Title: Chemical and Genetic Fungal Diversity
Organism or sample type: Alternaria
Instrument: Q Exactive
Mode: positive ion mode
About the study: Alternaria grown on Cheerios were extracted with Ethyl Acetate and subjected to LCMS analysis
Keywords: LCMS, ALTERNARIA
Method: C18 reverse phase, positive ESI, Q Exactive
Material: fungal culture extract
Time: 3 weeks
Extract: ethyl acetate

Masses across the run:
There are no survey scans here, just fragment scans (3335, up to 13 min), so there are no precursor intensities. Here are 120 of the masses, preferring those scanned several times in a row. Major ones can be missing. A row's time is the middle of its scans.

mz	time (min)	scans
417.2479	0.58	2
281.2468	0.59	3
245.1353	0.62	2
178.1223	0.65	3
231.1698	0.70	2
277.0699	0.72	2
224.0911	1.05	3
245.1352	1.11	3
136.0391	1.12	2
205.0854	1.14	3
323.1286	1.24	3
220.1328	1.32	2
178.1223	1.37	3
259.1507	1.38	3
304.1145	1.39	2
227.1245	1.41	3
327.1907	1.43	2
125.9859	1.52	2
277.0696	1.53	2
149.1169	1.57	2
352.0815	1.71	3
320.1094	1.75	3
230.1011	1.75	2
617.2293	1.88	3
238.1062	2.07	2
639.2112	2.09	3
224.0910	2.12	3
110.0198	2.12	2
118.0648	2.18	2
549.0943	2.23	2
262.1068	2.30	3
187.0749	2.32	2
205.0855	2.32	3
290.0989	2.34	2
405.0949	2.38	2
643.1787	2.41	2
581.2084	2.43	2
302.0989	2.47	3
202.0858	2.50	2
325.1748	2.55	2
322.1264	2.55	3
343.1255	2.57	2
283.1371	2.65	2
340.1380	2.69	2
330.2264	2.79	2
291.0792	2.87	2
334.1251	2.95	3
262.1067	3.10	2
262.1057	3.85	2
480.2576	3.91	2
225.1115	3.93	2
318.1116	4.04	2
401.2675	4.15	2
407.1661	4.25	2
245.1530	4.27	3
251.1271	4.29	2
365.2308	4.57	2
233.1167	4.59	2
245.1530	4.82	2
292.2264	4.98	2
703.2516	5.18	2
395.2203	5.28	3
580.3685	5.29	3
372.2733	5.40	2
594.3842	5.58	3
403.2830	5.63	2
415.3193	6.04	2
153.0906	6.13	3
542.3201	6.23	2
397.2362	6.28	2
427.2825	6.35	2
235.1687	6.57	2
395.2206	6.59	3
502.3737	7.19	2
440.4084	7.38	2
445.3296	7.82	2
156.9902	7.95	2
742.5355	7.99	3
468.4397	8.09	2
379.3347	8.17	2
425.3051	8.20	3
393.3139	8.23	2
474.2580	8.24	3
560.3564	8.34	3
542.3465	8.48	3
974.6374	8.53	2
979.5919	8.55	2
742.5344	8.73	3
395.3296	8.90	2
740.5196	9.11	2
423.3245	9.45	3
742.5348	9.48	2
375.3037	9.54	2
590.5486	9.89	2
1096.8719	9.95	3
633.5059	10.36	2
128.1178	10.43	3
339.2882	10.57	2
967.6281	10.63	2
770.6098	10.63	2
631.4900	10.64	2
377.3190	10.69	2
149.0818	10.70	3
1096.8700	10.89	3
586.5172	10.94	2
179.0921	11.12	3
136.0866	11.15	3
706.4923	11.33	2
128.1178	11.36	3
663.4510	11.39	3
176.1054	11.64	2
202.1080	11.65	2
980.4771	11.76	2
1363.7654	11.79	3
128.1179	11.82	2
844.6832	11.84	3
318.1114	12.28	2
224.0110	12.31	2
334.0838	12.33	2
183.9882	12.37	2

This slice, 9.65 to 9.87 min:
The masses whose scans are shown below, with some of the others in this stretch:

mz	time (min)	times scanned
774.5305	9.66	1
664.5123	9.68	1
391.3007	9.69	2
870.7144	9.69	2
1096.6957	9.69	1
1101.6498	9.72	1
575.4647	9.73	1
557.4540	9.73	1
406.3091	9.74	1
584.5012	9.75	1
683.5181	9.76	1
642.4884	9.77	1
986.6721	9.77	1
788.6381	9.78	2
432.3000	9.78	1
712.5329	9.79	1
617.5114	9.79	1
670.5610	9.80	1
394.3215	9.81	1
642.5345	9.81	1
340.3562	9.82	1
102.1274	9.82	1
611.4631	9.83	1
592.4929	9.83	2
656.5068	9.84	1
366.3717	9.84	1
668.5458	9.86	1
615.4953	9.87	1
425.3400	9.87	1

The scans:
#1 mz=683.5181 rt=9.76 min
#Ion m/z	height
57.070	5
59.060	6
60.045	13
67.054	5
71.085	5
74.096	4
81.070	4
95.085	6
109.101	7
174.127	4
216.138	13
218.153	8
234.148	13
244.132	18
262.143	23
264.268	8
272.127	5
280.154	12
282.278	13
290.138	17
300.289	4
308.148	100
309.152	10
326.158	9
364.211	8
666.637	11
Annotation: Tentative composition C38H71N2O8+. Estimated probability 0.58.
Peak formulas, by exact mass: m/z 57.070 C4H9+; m/z 59.060 C2H7N2+; m/z 60.045 C2H6NO+; m/z 67.054 C5H7+; m/z 71.085 C5H11+; m/z 95.085 C7H11+; m/z 109.101 C8H13+; m/z 216.138 C14H18NO+; m/z 218.153 C14H20NO+; m/z 234.148 C14H20NO2+; m/z 244.132 C15H18NO2+; m/z 262.143 C15H20NO3+; m/z 264.268 C18H34N+; m/z 272.127 C16H18NO3+; m/z 280.154 C15H22NO4+; m/z 282.278 C18H36NO+; m/z 290.138 C16H20NO4+; m/z 300.289 C18H38NO2+; m/z 308.148 C16H22NO5+; m/z 326.158 C16H24NO6+; m/z 364.211 C20H30NO5+

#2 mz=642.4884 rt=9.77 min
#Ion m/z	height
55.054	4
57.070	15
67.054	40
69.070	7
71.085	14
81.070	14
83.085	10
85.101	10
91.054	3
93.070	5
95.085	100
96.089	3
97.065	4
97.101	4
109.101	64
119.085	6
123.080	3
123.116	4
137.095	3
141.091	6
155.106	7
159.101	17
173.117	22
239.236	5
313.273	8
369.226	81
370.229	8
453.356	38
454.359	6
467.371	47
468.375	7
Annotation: By mass alone: 173.117 C9H17O3+, 159.101 C8H15O3+, 155.106 C9H15O2+, 141.091 C8H13O2+, 119.085 C9H11+, 109.101 C8H13+, 95.085 C7H11+, 85.101 C6H13+, 83.085 C6H11+, 81.070 C6H9+, 71.085 C5H11+, 69.070 C5H9+, 67.054 C5H7+, 57.070 C4H9+. No formula scored well. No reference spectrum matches.

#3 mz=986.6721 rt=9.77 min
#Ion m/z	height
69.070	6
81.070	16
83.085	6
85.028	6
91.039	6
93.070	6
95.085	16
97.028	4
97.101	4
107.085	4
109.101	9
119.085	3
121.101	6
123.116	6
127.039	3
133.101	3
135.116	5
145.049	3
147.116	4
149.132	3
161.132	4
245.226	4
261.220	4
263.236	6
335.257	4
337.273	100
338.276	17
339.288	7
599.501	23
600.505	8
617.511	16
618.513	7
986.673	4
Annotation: By mass alone: 123.116 C9H15+, 121.101 C9H13+, 109.101 C8H13+, 95.085 C7H11+, 93.070 C7H9+, 91.039 C3H7O3+, 85.028 C4H5O2+, 83.085 C6H11+, 81.070 C6H9+, 69.070 C5H9+. No formula scored well. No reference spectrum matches.

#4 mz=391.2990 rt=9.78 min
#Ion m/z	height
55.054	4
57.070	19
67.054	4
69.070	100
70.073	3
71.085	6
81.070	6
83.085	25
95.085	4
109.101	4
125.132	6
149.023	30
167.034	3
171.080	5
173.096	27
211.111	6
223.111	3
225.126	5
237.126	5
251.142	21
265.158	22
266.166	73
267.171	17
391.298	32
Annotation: Tentative composition C28H39O+. Another ion of the same compound would help confirm this. Estimated probability 0.59.
Peak formulas, by exact mass: m/z 57.070 C4H9+; m/z 69.070 C5H9+; m/z 71.085 C5H11+; m/z 81.070 C6H9+; m/z 83.085 C6H11+; m/z 95.085 C7H11+; m/z 109.101 C8H13+; m/z 125.132 C9H17+; m/z 171.080 C12H11O+; m/z 173.096 C12H13O+; m/z 211.111 C15H15O+ (C13H24 lost); m/z 225.126 C16H17O+ (C12H22 lost); m/z 237.126 C17H17O+ (C11H22 lost); m/z 251.142 C18H19O+ (C10H20 lost); m/z 265.158 C19H21O+ (C9H18 lost); m/z 266.166 C19H22O+•; m/z 391.298 C28H39O+ precursor

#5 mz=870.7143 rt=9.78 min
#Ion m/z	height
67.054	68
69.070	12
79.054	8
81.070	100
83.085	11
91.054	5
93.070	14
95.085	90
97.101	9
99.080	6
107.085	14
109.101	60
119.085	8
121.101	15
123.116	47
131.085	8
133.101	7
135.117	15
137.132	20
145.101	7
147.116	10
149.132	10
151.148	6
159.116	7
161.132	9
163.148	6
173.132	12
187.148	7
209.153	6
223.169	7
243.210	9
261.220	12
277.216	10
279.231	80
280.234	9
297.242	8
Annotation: By mass alone: 173.132 C13H17+, 163.148 C12H19+, 161.132 C12H17+, 159.116 C12H15+, 151.148 C11H19+, 149.132 C11H17+, 147.116 C11H15+, 145.101 C11H13+, 137.132 C10H17+, 135.117 C10H15+, 133.101 C10H13+, 131.085 C10H11+, 123.116 C9H15+, 121.101 C9H13+, 119.085 C9H11+, 109.101 C8H13+, 107.085 C8H11+, 99.080 C6H11O+, 97.101 C7H13+, 95.085 C7H11+, 93.070 C7H9+, 91.054 C7H7+, 83.085 C6H11+, 81.070 C6H9+, 79.054 C6H7+, 69.070 C5H9+, 67.054 C5H7+. No formula scored well. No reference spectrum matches.

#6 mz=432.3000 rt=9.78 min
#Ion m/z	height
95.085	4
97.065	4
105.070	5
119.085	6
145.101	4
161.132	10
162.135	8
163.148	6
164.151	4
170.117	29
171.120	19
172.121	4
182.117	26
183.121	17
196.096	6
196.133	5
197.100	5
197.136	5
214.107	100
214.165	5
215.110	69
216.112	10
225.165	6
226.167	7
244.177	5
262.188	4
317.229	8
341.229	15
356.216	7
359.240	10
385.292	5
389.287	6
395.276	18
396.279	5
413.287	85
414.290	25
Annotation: By mass alone: 170.117 C9H16NO2+, 163.148 C12H19+, 161.132 C12H17+, 119.085 C9H11+. No formula scored well. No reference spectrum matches.

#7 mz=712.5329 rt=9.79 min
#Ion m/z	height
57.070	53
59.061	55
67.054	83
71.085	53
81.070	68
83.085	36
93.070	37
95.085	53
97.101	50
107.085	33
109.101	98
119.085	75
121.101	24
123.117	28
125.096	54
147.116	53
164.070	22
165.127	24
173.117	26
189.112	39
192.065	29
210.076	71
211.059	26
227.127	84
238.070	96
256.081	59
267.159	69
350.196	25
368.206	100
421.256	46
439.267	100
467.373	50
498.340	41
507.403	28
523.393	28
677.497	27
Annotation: Tentative composition C40H74NO9+. This scan alone may not settle the call. Estimated probability 0.72.
Peak formulas, by exact mass: m/z 57.070 C4H9+; m/z 67.054 C5H7+; m/z 71.085 C5H11+; m/z 81.070 C6H9+; m/z 83.085 C6H11+; m/z 93.070 C7H9+; m/z 95.085 C7H11+; m/z 97.101 C7H13+; m/z 107.085 C8H11+; m/z 109.101 C8H13+; m/z 119.085 C9H11+; m/z 121.101 C9H13+; m/z 123.117 C9H15+; m/z 125.096 C8H13O+; m/z 147.116 C11H15+; m/z 164.070 C9H10NO2+; m/z 165.127 C11H17O+; m/z 173.117 C9H17O3+; m/z 189.112 C9H17O4+; m/z 192.065 C10H10NO3+; m/z 210.076 C10H12NO4+; m/z 211.059 C10H11O5+; m/z 227.127 C12H19O4+; m/z 238.070 C11H12NO5+; m/z 256.081 C11H14NO6+; m/z 267.159 C15H23O4+; m/z 350.196 C19H28NO5+; m/z 368.206 C19H30NO6+; m/z 439.267 C24H39O7+; m/z 467.373 C28H51O5+; m/z 498.340 C27H48NO7+; m/z 507.403 C31H55O5+; m/z 677.497 C40H69O8+ (H2O + NH3 lost)

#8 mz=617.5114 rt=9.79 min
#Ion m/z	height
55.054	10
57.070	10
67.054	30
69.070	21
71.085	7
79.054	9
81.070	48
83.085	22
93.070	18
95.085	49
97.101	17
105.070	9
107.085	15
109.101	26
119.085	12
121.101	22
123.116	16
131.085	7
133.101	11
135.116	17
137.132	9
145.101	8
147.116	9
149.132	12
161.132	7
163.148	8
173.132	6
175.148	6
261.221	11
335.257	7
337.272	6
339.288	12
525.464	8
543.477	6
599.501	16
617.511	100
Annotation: Tentative composition C39H69O5+. Estimated probability 0.70.
Peak formulas, by exact mass: m/z 55.054 C4H7+; m/z 57.070 C4H9+; m/z 67.054 C5H7+; m/z 69.070 C5H9+; m/z 71.085 C5H11+; m/z 79.054 C6H7+; m/z 81.070 C6H9+; m/z 83.085 C6H11+; m/z 93.070 C7H9+; m/z 95.085 C7H11+; m/z 97.101 C7H13+; m/z 105.070 C8H9+; m/z 107.085 C8H11+; m/z 109.101 C8H13+; m/z 119.085 C9H11+; m/z 121.101 C9H13+; m/z 123.116 C9H15+; m/z 131.085 C10H11+; m/z 133.101 C10H13+; m/z 135.116 C10H15+; m/z 137.132 C10H17+; m/z 145.101 C11H13+; m/z 147.116 C11H15+; m/z 149.132 C11H17+; m/z 161.132 C12H17+; m/z 163.148 C12H19+; m/z 173.132 C13H17+; m/z 175.148 C13H19+; m/z 261.221 C18H29O+; m/z 335.257 C21H35O3+; m/z 337.272 C21H37O3+; m/z 339.288 C21H39O3+; m/z 525.464 C36H61O2+ (C3H8O3 lost); m/z 543.477 C36H63O3+ (C3H6O2 lost); m/z 599.501 C39H67O4+ (H2O lost); m/z 617.511 C39H69O5+ precursor

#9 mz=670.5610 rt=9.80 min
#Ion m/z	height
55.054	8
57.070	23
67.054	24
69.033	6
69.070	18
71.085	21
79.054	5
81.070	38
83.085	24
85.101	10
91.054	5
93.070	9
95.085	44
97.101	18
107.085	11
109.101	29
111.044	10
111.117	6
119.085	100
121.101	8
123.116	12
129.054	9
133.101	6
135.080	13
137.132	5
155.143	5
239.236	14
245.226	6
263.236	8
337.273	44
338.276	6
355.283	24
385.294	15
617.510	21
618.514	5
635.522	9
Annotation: C39H76NO7+; most likely C39H72O7 as [M+NH4]+. No structure assigned. Estimated probability 0.99.
Peak formulas, by exact mass: m/z 55.054 C4H7+; m/z 57.070 C4H9+; m/z 67.054 C5H7+; m/z 69.033 C4H5O+; m/z 69.070 C5H9+; m/z 71.085 C5H11+; m/z 79.054 C6H7+; m/z 81.070 C6H9+; m/z 83.085 C6H11+; m/z 85.101 C6H13+; m/z 91.054 C7H7+; m/z 93.070 C7H9+; m/z 95.085 C7H11+; m/z 97.101 C7H13+; m/z 107.085 C8H11+; m/z 109.101 C8H13+; m/z 111.044 C6H7O2+; m/z 111.117 C8H15+; m/z 119.085 C9H11+; m/z 121.101 C9H13+; m/z 123.116 C9H15+; m/z 129.054 C6H9O3+; m/z 133.101 C10H13+; m/z 135.080 C9H11O+; m/z 137.132 C10H17+; m/z 155.143 C10H19O+; m/z 239.236 C16H31O+; m/z 245.226 C18H29+; m/z 263.236 C18H31O+; m/z 337.273 C21H37O3+; m/z 355.283 C21H39O4+; m/z 385.294 C22H41O5+; m/z 617.510 C39H69O5+ (2 H2O + NH3 lost); m/z 635.522 C39H71O6+ (H2O + NH3 lost)

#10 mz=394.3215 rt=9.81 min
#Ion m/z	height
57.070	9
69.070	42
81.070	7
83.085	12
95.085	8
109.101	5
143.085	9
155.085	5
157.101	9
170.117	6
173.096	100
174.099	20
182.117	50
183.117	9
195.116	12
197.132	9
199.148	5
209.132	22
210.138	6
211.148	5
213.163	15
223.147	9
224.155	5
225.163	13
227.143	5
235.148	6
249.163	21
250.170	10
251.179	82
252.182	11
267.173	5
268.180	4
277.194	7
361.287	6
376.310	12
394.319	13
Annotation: Losses from the precursor: H2O to 376.310. By mass alone: 170.117 C9H16NO2+, 157.101 C12H13+, 155.085 C12H11+, 143.085 C11H11+, 95.085 C7H11+, 83.085 C6H11+, 81.070 C6H9+, 69.070 C5H9+, 57.070 C4H9+. No formula scored well. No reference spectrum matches.

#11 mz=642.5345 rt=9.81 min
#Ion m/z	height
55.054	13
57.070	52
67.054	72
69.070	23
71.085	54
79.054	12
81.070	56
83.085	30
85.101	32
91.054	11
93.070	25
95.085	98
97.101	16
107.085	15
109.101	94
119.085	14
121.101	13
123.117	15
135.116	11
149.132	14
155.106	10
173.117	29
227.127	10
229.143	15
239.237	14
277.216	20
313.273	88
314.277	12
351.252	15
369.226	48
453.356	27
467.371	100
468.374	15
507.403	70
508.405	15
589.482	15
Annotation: By mass alone: 173.117 C9H17O3+, 155.106 C9H15O2+, 149.132 C11H17+, 135.116 C10H15+, 123.117 C9H15+, 121.101 C9H13+, 119.085 C9H11+, 109.101 C8H13+, 107.085 C8H11+, 97.101 C7H13+, 95.085 C7H11+, 93.070 C7H9+, 91.054 C7H7+, 85.101 C6H13+, 83.085 C6H11+, 81.070 C6H9+, 79.054 C6H7+, 71.085 C5H11+, 69.070 C5H9+, 67.054 C5H7+, 57.070 C4H9+, 55.054 C4H7+. No formula scored well. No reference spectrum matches.

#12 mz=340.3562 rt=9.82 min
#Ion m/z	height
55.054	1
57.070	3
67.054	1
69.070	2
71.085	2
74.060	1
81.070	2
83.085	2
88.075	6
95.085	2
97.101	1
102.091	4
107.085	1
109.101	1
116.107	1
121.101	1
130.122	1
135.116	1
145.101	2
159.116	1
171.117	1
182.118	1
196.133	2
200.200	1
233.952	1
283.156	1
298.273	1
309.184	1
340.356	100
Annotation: Tentatively Docosanamide, CCCCCCCCCCCCCCCCCCCCCC(N)=O or a related isomer (C22H45NO, [M+H]+). Estimated probability 0.51. Class: Fatty Acyls.
Ranked candidates for C22H45NO [M+H]+: Docosanamide, CCCCCCCCCCCCCCCCCCCCCC(N)=O (0.39); other (0.61)
Peak formulas, by exact mass: m/z 55.054 C4H7+; m/z 57.070 C4H9+; m/z 67.054 C5H7+; m/z 69.070 C5H9+; m/z 71.085 C5H11+; m/z 74.060 C3H8NO+; m/z 81.070 C6H9+; m/z 83.085 C6H11+; m/z 88.075 C4H10NO+; m/z 95.085 C7H11+; m/z 97.101 C7H13+; m/z 102.091 C5H12NO+; m/z 107.085 C8H11+; m/z 109.101 C8H13+; m/z 116.107 C6H14NO+; m/z 121.101 C9H13+; m/z 130.122 C7H16NO+; m/z 135.116 C10H15+; m/z 200.200 C12H26NO+ (C10H20 lost); m/z 340.356 C22H46NO+ precursor

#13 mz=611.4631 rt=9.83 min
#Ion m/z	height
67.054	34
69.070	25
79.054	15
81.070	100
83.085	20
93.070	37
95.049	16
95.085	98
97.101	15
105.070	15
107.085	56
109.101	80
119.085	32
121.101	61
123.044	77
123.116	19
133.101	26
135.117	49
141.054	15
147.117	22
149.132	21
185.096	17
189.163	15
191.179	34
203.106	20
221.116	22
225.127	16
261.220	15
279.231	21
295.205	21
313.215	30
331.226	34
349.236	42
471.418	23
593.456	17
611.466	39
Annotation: Tentative composition C39H63O5+. Another ion of the same compound would help confirm this. Estimated probability 0.83.
Peak formulas, by exact mass: m/z 67.054 C5H7+; m/z 69.070 C5H9+; m/z 79.054 C6H7+; m/z 81.070 C6H9+; m/z 83.085 C6H11+; m/z 93.070 C7H9+; m/z 95.049 C6H7O+; m/z 95.085 C7H11+; m/z 97.101 C7H13+; m/z 105.070 C8H9+; m/z 107.085 C8H11+; m/z 109.101 C8H13+; m/z 119.085 C9H11+; m/z 121.101 C9H13+; m/z 123.044 C7H7O2+; m/z 123.116 C9H15+; m/z 133.101 C10H13+; m/z 135.117 C10H15+; m/z 141.054 C7H9O3+; m/z 147.117 C11H15+; m/z 149.132 C11H17+; m/z 185.096 C13H13O+; m/z 189.163 C14H21+; m/z 191.179 C14H23+; m/z 203.106 C13H15O2+; m/z 221.116 C13H17O3+; m/z 225.127 C16H17O+; m/z 261.220 C18H29O+; m/z 279.231 C18H31O2+; m/z 295.205 C21H27O+; m/z 313.215 C21H29O2+; m/z 331.226 C21H31O3+; m/z 349.236 C21H33O4+; m/z 471.418 C32H55O2+ (C7H8O3 lost); m/z 593.456 C39H61O4+ (H2O lost); m/z 611.466 C39H63O5+ precursor

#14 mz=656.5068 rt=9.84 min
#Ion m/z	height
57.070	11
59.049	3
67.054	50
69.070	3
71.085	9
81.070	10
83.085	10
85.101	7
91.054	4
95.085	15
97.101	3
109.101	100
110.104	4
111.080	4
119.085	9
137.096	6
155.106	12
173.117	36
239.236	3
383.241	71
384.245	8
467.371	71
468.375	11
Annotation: C37H70NO8+; most likely C37H66O8 as [M+NH4]+. No structure assigned. Estimated probability 0.93. Class: Glycerolipids.
Peak formulas, by exact mass: m/z 57.070 C4H9+; m/z 67.054 C5H7+; m/z 71.085 C5H11+; m/z 81.070 C6H9+; m/z 83.085 C6H11+; m/z 85.101 C6H13+; m/z 95.085 C7H11+; m/z 109.101 C8H13+; m/z 119.085 C9H11+; m/z 137.096 C9H13O+; m/z 155.106 C9H15O2+; m/z 173.117 C9H17O3+; m/z 383.241 C21H35O6+; m/z 467.371 C28H51O5+ (C9H19NO3 lost)

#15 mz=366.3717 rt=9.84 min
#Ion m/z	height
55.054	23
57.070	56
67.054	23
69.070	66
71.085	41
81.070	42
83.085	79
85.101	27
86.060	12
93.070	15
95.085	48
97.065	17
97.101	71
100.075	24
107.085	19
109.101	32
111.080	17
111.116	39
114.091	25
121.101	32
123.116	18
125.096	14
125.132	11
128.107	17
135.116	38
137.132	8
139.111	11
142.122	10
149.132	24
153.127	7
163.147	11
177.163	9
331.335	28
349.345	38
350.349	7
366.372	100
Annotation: C24H48NO+; most likely C24H47NO as [M+H]+. No structure assigned. Estimated probability 0.95. Class: Fatty Acyls.
Peak formulas, by exact mass: m/z 55.054 C4H7+; m/z 57.070 C4H9+; m/z 67.054 C5H7+; m/z 69.070 C5H9+; m/z 71.085 C5H11+; m/z 81.070 C6H9+; m/z 83.085 C6H11+; m/z 85.101 C6H13+; m/z 86.060 C4H8NO+; m/z 93.070 C7H9+; m/z 95.085 C7H11+; m/z 97.065 C6H9O+; m/z 97.101 C7H13+; m/z 100.075 C5H10NO+; m/z 107.085 C8H11+; m/z 109.101 C8H13+; m/z 111.080 C7H11O+; m/z 111.116 C8H15+; m/z 114.091 C6H12NO+; m/z 121.101 C9H13+; m/z 123.116 C9H15+; m/z 125.096 C8H13O+; m/z 125.132 C9H17+; m/z 128.107 C7H14NO+; m/z 135.116 C10H15+; m/z 137.132 C10H17+; m/z 139.111 C9H15O+; m/z 142.122 C8H16NO+; m/z 149.132 C11H17+; m/z 153.127 C10H17O+; m/z 163.147 C12H19+; m/z 177.163 C13H21+; m/z 331.335 C24H43+ (H2O + NH3 lost); m/z 349.345 C24H45O+ (NH3 lost); m/z 366.372 C24H48NO+ precursor

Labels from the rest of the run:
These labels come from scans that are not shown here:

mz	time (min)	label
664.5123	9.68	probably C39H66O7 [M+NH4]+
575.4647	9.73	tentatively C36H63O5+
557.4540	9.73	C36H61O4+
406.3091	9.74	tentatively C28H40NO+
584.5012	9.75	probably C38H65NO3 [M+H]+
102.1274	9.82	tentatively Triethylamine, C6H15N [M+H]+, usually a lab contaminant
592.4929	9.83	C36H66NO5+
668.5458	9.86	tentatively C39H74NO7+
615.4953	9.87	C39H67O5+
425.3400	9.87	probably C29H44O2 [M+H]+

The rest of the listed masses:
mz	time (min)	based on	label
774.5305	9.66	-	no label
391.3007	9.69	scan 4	tentatively C28H39O+
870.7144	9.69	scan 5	no label
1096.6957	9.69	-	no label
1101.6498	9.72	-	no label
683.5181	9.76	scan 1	tentatively C38H71N2O8+
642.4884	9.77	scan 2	no label
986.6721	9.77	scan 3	no label
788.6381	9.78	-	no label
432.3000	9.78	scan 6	no label
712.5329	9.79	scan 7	tentatively C40H74NO9+
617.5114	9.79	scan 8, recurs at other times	tentatively C39H69O5+ (perhaps background, or a peak's tail)
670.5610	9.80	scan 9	probably C39H72O7 [M+NH4]+
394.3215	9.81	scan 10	no label
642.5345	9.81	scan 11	no label
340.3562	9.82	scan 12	tentatively Docosanamide or an isomer, C22H45NO [M+H]+, usually a lab contaminant
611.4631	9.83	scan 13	tentatively C39H63O5+
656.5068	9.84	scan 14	probably C37H66O8 [M+NH4]+
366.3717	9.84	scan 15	probably C24H47NO [M+H]+